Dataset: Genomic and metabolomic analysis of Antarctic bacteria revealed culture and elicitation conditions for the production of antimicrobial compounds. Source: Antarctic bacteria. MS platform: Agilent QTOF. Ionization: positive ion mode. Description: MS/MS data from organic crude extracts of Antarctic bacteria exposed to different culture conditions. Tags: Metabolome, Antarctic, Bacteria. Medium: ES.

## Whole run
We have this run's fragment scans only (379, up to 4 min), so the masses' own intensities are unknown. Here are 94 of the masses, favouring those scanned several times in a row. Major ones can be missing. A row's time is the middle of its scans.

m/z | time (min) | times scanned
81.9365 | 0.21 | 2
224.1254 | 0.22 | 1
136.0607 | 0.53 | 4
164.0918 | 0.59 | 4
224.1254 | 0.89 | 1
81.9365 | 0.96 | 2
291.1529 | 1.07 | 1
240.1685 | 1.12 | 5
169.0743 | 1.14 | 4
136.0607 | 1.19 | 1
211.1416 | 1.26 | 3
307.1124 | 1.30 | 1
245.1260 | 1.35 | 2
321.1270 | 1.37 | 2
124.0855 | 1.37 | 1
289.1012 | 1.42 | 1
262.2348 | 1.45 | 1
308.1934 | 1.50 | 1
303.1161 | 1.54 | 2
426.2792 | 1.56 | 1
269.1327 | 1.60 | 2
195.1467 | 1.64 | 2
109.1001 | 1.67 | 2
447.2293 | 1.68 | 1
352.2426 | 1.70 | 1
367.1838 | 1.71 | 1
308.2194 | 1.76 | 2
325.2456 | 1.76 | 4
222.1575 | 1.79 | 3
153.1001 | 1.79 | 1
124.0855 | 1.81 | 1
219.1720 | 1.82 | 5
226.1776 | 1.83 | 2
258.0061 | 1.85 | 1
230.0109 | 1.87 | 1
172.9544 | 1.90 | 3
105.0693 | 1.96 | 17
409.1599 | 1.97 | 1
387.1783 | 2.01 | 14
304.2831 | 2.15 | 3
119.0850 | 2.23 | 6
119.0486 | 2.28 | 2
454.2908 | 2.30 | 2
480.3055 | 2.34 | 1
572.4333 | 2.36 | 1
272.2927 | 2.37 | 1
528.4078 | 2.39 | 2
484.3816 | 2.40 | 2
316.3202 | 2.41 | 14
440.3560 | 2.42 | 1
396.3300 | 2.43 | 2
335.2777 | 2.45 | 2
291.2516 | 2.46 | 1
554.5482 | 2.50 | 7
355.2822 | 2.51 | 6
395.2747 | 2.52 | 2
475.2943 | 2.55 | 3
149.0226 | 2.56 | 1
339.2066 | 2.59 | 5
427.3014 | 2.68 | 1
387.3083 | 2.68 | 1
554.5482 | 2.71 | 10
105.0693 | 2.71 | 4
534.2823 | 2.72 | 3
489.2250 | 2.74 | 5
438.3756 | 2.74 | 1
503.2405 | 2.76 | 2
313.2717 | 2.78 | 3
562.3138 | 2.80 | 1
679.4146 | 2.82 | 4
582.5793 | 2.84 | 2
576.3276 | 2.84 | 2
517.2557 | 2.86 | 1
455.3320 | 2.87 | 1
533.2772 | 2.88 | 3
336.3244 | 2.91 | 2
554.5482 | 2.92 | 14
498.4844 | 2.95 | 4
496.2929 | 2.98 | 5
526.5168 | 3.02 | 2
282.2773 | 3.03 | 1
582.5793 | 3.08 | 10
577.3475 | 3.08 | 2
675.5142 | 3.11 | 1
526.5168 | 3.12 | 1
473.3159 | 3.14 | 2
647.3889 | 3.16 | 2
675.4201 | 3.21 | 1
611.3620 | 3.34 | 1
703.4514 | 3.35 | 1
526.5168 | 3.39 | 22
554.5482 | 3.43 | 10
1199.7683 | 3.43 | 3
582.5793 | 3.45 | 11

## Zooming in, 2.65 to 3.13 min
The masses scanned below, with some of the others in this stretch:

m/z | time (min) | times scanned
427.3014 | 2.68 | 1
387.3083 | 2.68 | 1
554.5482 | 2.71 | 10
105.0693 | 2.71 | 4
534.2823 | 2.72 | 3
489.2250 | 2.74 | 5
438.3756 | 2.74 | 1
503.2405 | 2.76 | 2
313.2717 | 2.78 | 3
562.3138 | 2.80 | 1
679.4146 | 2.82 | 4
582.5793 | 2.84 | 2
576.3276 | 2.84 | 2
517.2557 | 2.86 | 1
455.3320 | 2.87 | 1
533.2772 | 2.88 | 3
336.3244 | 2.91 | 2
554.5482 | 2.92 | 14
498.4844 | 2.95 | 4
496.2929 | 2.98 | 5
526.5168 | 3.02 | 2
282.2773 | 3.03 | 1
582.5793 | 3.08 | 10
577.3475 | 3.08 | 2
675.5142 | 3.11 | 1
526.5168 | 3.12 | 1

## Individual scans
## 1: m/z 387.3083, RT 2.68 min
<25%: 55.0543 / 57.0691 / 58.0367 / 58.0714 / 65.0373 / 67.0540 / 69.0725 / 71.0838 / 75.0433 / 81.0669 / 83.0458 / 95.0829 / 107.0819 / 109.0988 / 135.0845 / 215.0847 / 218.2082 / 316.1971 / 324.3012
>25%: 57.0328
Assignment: C22H43O5+; most likely C22H42O5 as [M+H]+. No structure assigned.
Fragment ions: m/z 67.0540 C5H7+; m/z 57.0691 C4H9+; m/z 57.0328 C3H5O+; m/z 55.0543 C4H7+

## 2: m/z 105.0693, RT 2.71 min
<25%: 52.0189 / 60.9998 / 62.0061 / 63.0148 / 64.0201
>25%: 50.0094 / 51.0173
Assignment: The ion is C8H9+. Some main peaks are unassigned, so the spectrum may be mixed.

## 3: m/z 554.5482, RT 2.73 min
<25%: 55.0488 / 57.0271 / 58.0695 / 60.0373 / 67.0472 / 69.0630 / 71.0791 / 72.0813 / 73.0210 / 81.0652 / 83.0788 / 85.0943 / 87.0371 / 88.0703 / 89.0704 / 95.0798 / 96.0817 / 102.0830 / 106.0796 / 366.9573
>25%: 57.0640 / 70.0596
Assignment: Tentative composition C35H72NO3+. A better scan would help confirm this. Some main peaks are unassigned, so the spectrum may be mixed.

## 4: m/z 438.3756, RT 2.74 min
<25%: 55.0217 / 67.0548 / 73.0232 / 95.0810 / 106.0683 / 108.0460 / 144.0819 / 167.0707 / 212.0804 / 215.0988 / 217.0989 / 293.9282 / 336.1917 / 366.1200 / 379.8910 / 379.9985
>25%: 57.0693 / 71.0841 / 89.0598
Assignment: C23H52NO6+; most likely C23H48O6 as [M+NH4]+. No structure assigned. Likely class: Organooxygen compounds. A better scan would help confirm this.
Structure candidates for C23H48O6 [M+NH4]+, most likely first: 2-[2-[2-[2-(2-tridecoxyethoxy)ethoxy]ethoxy]ethoxy]ethanol, CCCCCCCCCCCCCOCCOCCOCCOCCOCCO 21%; none of these 79%
Fragment ions: m/z 71.0841 C5H11+; m/z 57.0693 C4H9+

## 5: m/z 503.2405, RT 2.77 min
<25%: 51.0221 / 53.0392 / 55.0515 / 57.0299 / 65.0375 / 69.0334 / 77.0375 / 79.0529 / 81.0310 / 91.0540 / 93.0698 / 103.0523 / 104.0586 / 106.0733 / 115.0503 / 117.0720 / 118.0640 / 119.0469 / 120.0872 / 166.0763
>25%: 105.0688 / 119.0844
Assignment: Low-mass fragments fit 93.0698 C7H9+, 91.0540 C7H7+.

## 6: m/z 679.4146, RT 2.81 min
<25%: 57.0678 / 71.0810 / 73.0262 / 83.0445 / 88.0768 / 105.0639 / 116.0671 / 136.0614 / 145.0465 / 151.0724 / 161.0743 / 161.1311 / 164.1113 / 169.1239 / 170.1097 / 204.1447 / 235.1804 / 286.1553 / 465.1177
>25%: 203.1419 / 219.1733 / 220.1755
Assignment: The ion is C39H60NaO8+. This ion alone may not settle the call. Some main peaks are unassigned, so the spectrum may be mixed.

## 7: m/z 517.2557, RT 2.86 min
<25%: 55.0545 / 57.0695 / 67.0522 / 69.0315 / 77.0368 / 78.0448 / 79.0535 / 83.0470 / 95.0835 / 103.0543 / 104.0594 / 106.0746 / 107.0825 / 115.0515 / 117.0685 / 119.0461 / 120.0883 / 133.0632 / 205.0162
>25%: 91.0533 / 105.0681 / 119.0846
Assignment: Low-mass fragments fit 103.0543 C8H7+. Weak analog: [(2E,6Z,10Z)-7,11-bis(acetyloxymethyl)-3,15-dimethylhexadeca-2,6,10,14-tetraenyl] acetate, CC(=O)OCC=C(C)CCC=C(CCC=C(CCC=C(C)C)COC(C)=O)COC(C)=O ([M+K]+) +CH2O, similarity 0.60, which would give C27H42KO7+.

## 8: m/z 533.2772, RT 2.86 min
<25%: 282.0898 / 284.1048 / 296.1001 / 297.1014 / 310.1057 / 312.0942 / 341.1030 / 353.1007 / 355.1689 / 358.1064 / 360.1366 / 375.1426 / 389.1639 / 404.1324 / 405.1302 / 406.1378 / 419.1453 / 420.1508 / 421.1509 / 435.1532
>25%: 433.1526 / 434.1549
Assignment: Tentatively 2-Anilino-3-methyl-6-(dibutylamino)fluoran, CCCCN(CCCC)c1ccc2c(c1)Oc1cc(C)c(Nc3ccccc3)cc1C21OC(=O)c2ccccc21 (C35H36N2O3, [M+H]+). Likely class: Benzopyrans.
Structure candidates for C35H36N2O3 [M+H]+, most likely first: 2-Anilino-3-methyl-6-(dibutylamino)fluoran, CCCCN(CCCC)c1ccc2c(c1)Oc1cc(C)c(Nc3ccccc3)cc1C21OC(=O)c2ccccc21 60%; none of these 40%
Fragment ions: m/z 433.1526 C28H21N2O3+

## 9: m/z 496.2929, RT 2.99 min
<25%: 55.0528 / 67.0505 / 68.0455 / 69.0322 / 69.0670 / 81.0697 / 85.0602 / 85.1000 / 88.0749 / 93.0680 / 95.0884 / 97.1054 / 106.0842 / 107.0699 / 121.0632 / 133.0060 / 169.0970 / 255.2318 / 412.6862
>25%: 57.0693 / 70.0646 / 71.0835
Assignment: Tentative composition C28H44NNaO3P+. This ion alone may not settle the call.
Fragment ions: m/z 85.1000 C6H13+; m/z 81.0697 C6H9+; m/z 70.0646 C4H8N+; m/z 68.0455 C2H7NNa+; m/z 57.0693 C4H9+; m/z 55.0528 C4H7+

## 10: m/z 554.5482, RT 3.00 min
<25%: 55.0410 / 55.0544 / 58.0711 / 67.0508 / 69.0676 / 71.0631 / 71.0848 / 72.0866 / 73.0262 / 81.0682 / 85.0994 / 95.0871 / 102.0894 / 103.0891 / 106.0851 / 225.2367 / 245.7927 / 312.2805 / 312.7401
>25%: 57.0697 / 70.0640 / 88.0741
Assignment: Tentative composition C35H72NO3+.
Fragment ions: m/z 85.0994 C6H13+; m/z 81.0682 C6H9+; m/z 71.0848 C5H11+; m/z 57.0697 C4H9+; m/z 55.0544 C4H7+

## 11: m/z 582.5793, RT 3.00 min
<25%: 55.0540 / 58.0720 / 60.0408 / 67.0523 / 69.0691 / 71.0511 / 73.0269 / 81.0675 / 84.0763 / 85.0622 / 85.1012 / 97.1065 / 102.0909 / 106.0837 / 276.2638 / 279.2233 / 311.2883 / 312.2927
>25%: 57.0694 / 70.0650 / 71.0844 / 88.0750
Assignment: Tentative formulas, best first: C37H76NO3+ 0.65. If right, neutral C37H75NO3, [M+H]+. Under C37H76NO3+: peaks explained: 88.0750 C4H10NO+, 85.1012 C6H13+, 73.0269 C3H5O2+, 71.0844 C5H11+, 70.0650 C4H8N+, 69.0691 C5H9+, 57.0694 C4H9+, 55.0540 C4H7+.

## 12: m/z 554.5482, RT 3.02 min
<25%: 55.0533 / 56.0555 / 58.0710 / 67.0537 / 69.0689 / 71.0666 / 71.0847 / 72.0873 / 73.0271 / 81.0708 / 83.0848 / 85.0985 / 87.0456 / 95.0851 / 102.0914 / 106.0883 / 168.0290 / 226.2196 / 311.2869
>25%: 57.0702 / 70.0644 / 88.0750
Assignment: Tentative composition C35H72NO3+.
Fragment ions: m/z 95.0851 C7H11+; m/z 83.0848 C6H11+; m/z 81.0708 C6H9+; m/z 73.0271 C3H5O2+; m/z 71.0847 C5H11+; m/z 69.0689 C5H9+; m/z 67.0537 C5H7+; m/z 57.0702 C4H9+; m/z 55.0533 C4H7+

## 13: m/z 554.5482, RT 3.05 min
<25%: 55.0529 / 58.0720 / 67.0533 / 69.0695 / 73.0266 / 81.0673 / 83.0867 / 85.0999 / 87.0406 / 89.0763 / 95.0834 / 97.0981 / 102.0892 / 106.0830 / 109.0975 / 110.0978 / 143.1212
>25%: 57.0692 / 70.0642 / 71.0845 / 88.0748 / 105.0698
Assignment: Tentative composition C35H72NO3+.
Fragment ions: m/z 105.0698 C8H9+; m/z 85.0999 C6H13+; m/z 73.0266 C3H5O2+; m/z 71.0845 C5H11+; m/z 69.0695 C5H9+; m/z 67.0533 C5H7+; m/z 57.0692 C4H9+; m/z 55.0529 C4H7+

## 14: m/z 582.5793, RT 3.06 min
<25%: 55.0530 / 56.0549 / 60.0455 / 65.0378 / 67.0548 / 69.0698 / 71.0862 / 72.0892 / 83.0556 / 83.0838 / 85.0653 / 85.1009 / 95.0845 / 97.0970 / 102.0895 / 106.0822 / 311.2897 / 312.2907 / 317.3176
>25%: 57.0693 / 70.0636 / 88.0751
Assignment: Tentative formulas, best first: C37H76NO3+ 0.77. If right, neutral C37H75NO3, [M+H]+. Under C37H76NO3+: fragment formulas: 312.2907 C19H38NO2+, 102.0895 C5H12NO+, 95.0845 C7H11+, 88.0751 C4H10NO+, 83.0838 C6H11+, 71.0862 C5H11+, 70.0636 C4H8N+, 69.0698 C5H9+, 67.0548 C5H7+, 57.0693 C4H9+.

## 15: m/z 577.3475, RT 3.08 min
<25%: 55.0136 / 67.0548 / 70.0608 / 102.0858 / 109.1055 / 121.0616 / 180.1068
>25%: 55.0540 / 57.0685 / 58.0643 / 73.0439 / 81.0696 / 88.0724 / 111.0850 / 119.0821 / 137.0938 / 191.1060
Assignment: Tentatively CC(C=CC1OC(C)(C)CC2(CO2)C1O)=CCC1OC(C)C(NC(=O)C=CC(C)OC(=O)N2CCOCC2)CC1C (C31H48N2O8, [M+H]+).
Structure candidates for C31H48N2O8 [M+H]+, most likely first: CC(C=CC1OC(C)(C)CC2(CO2)C1O)=CCC1OC(C)C(NC(=O)C=CC(C)OC(=O)N2CCOCC2)CC1C 60%; none of these 40%
Fragment ions: m/z 191.1060 C12H15O2+; m/z 121.0616 C3H9N2O3+; m/z 119.0821 C4H11N2O2+; m/z 81.0696 C6H9+; m/z 67.0548 C5H7+; m/z 58.0643 C3H8N+; m/z 57.0685 C4H9+; m/z 55.0540 C4H7+

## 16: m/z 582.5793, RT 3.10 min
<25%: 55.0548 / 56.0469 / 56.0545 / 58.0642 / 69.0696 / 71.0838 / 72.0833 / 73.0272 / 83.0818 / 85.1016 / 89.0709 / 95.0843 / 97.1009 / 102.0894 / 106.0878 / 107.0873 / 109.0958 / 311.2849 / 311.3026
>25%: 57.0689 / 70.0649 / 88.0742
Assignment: Tentative formulas, best first: C37H76NO3+ 0.82. If right, neutral C37H75NO3, [M+H]+. Under C37H76NO3+: assigned product ions: 95.0843 C7H11+, 88.0742 C4H10NO+, 85.1016 C6H13+, 73.0272 C3H5O2+, 71.0838 C5H11+, 70.0649 C4H8N+, 69.0696 C5H9+, 57.0689 C4H9+, 55.0548 C4H7+.

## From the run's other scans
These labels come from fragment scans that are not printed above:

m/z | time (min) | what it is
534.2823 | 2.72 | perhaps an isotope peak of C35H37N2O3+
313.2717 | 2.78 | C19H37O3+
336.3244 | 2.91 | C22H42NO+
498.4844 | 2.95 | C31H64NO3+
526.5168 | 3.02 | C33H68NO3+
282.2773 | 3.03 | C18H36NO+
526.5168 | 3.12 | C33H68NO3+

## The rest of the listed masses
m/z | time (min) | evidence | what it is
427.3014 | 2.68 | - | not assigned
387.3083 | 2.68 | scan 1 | probably C22H42O5 [M+H]+
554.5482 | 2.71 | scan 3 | tentatively C35H72NO3+ (the spectrum may be mixed)
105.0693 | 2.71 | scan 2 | probably C8H9+ (the spectrum may be mixed)
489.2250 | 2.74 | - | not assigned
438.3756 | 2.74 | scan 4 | probably C23H48O6 [M+NH4]+
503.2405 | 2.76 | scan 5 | not assigned
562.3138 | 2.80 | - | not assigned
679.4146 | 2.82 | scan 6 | probably C39H60NaO8+ (the spectrum may be mixed)
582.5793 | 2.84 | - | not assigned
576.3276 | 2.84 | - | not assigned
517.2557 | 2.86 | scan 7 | not assigned
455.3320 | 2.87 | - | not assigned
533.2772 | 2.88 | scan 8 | tentatively 2-Anilino-3-methyl-6-(dibutylamino)fluoran, C35H36N2O3 [M+H]+, usually a lab contaminant
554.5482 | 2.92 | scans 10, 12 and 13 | tentatively C35H72NO3+
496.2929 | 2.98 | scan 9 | tentatively C28H44NNaO3P+
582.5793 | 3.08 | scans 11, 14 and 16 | not assigned
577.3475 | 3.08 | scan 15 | tentatively CC(C=CC1OC(C)(C)CC2(CO2)C1O)=CCC1OC(C)C(NC(=O)C=CC(C)OC(=O)N2CCOCC2)CC1C, C31H48N2O8 [M+H]+
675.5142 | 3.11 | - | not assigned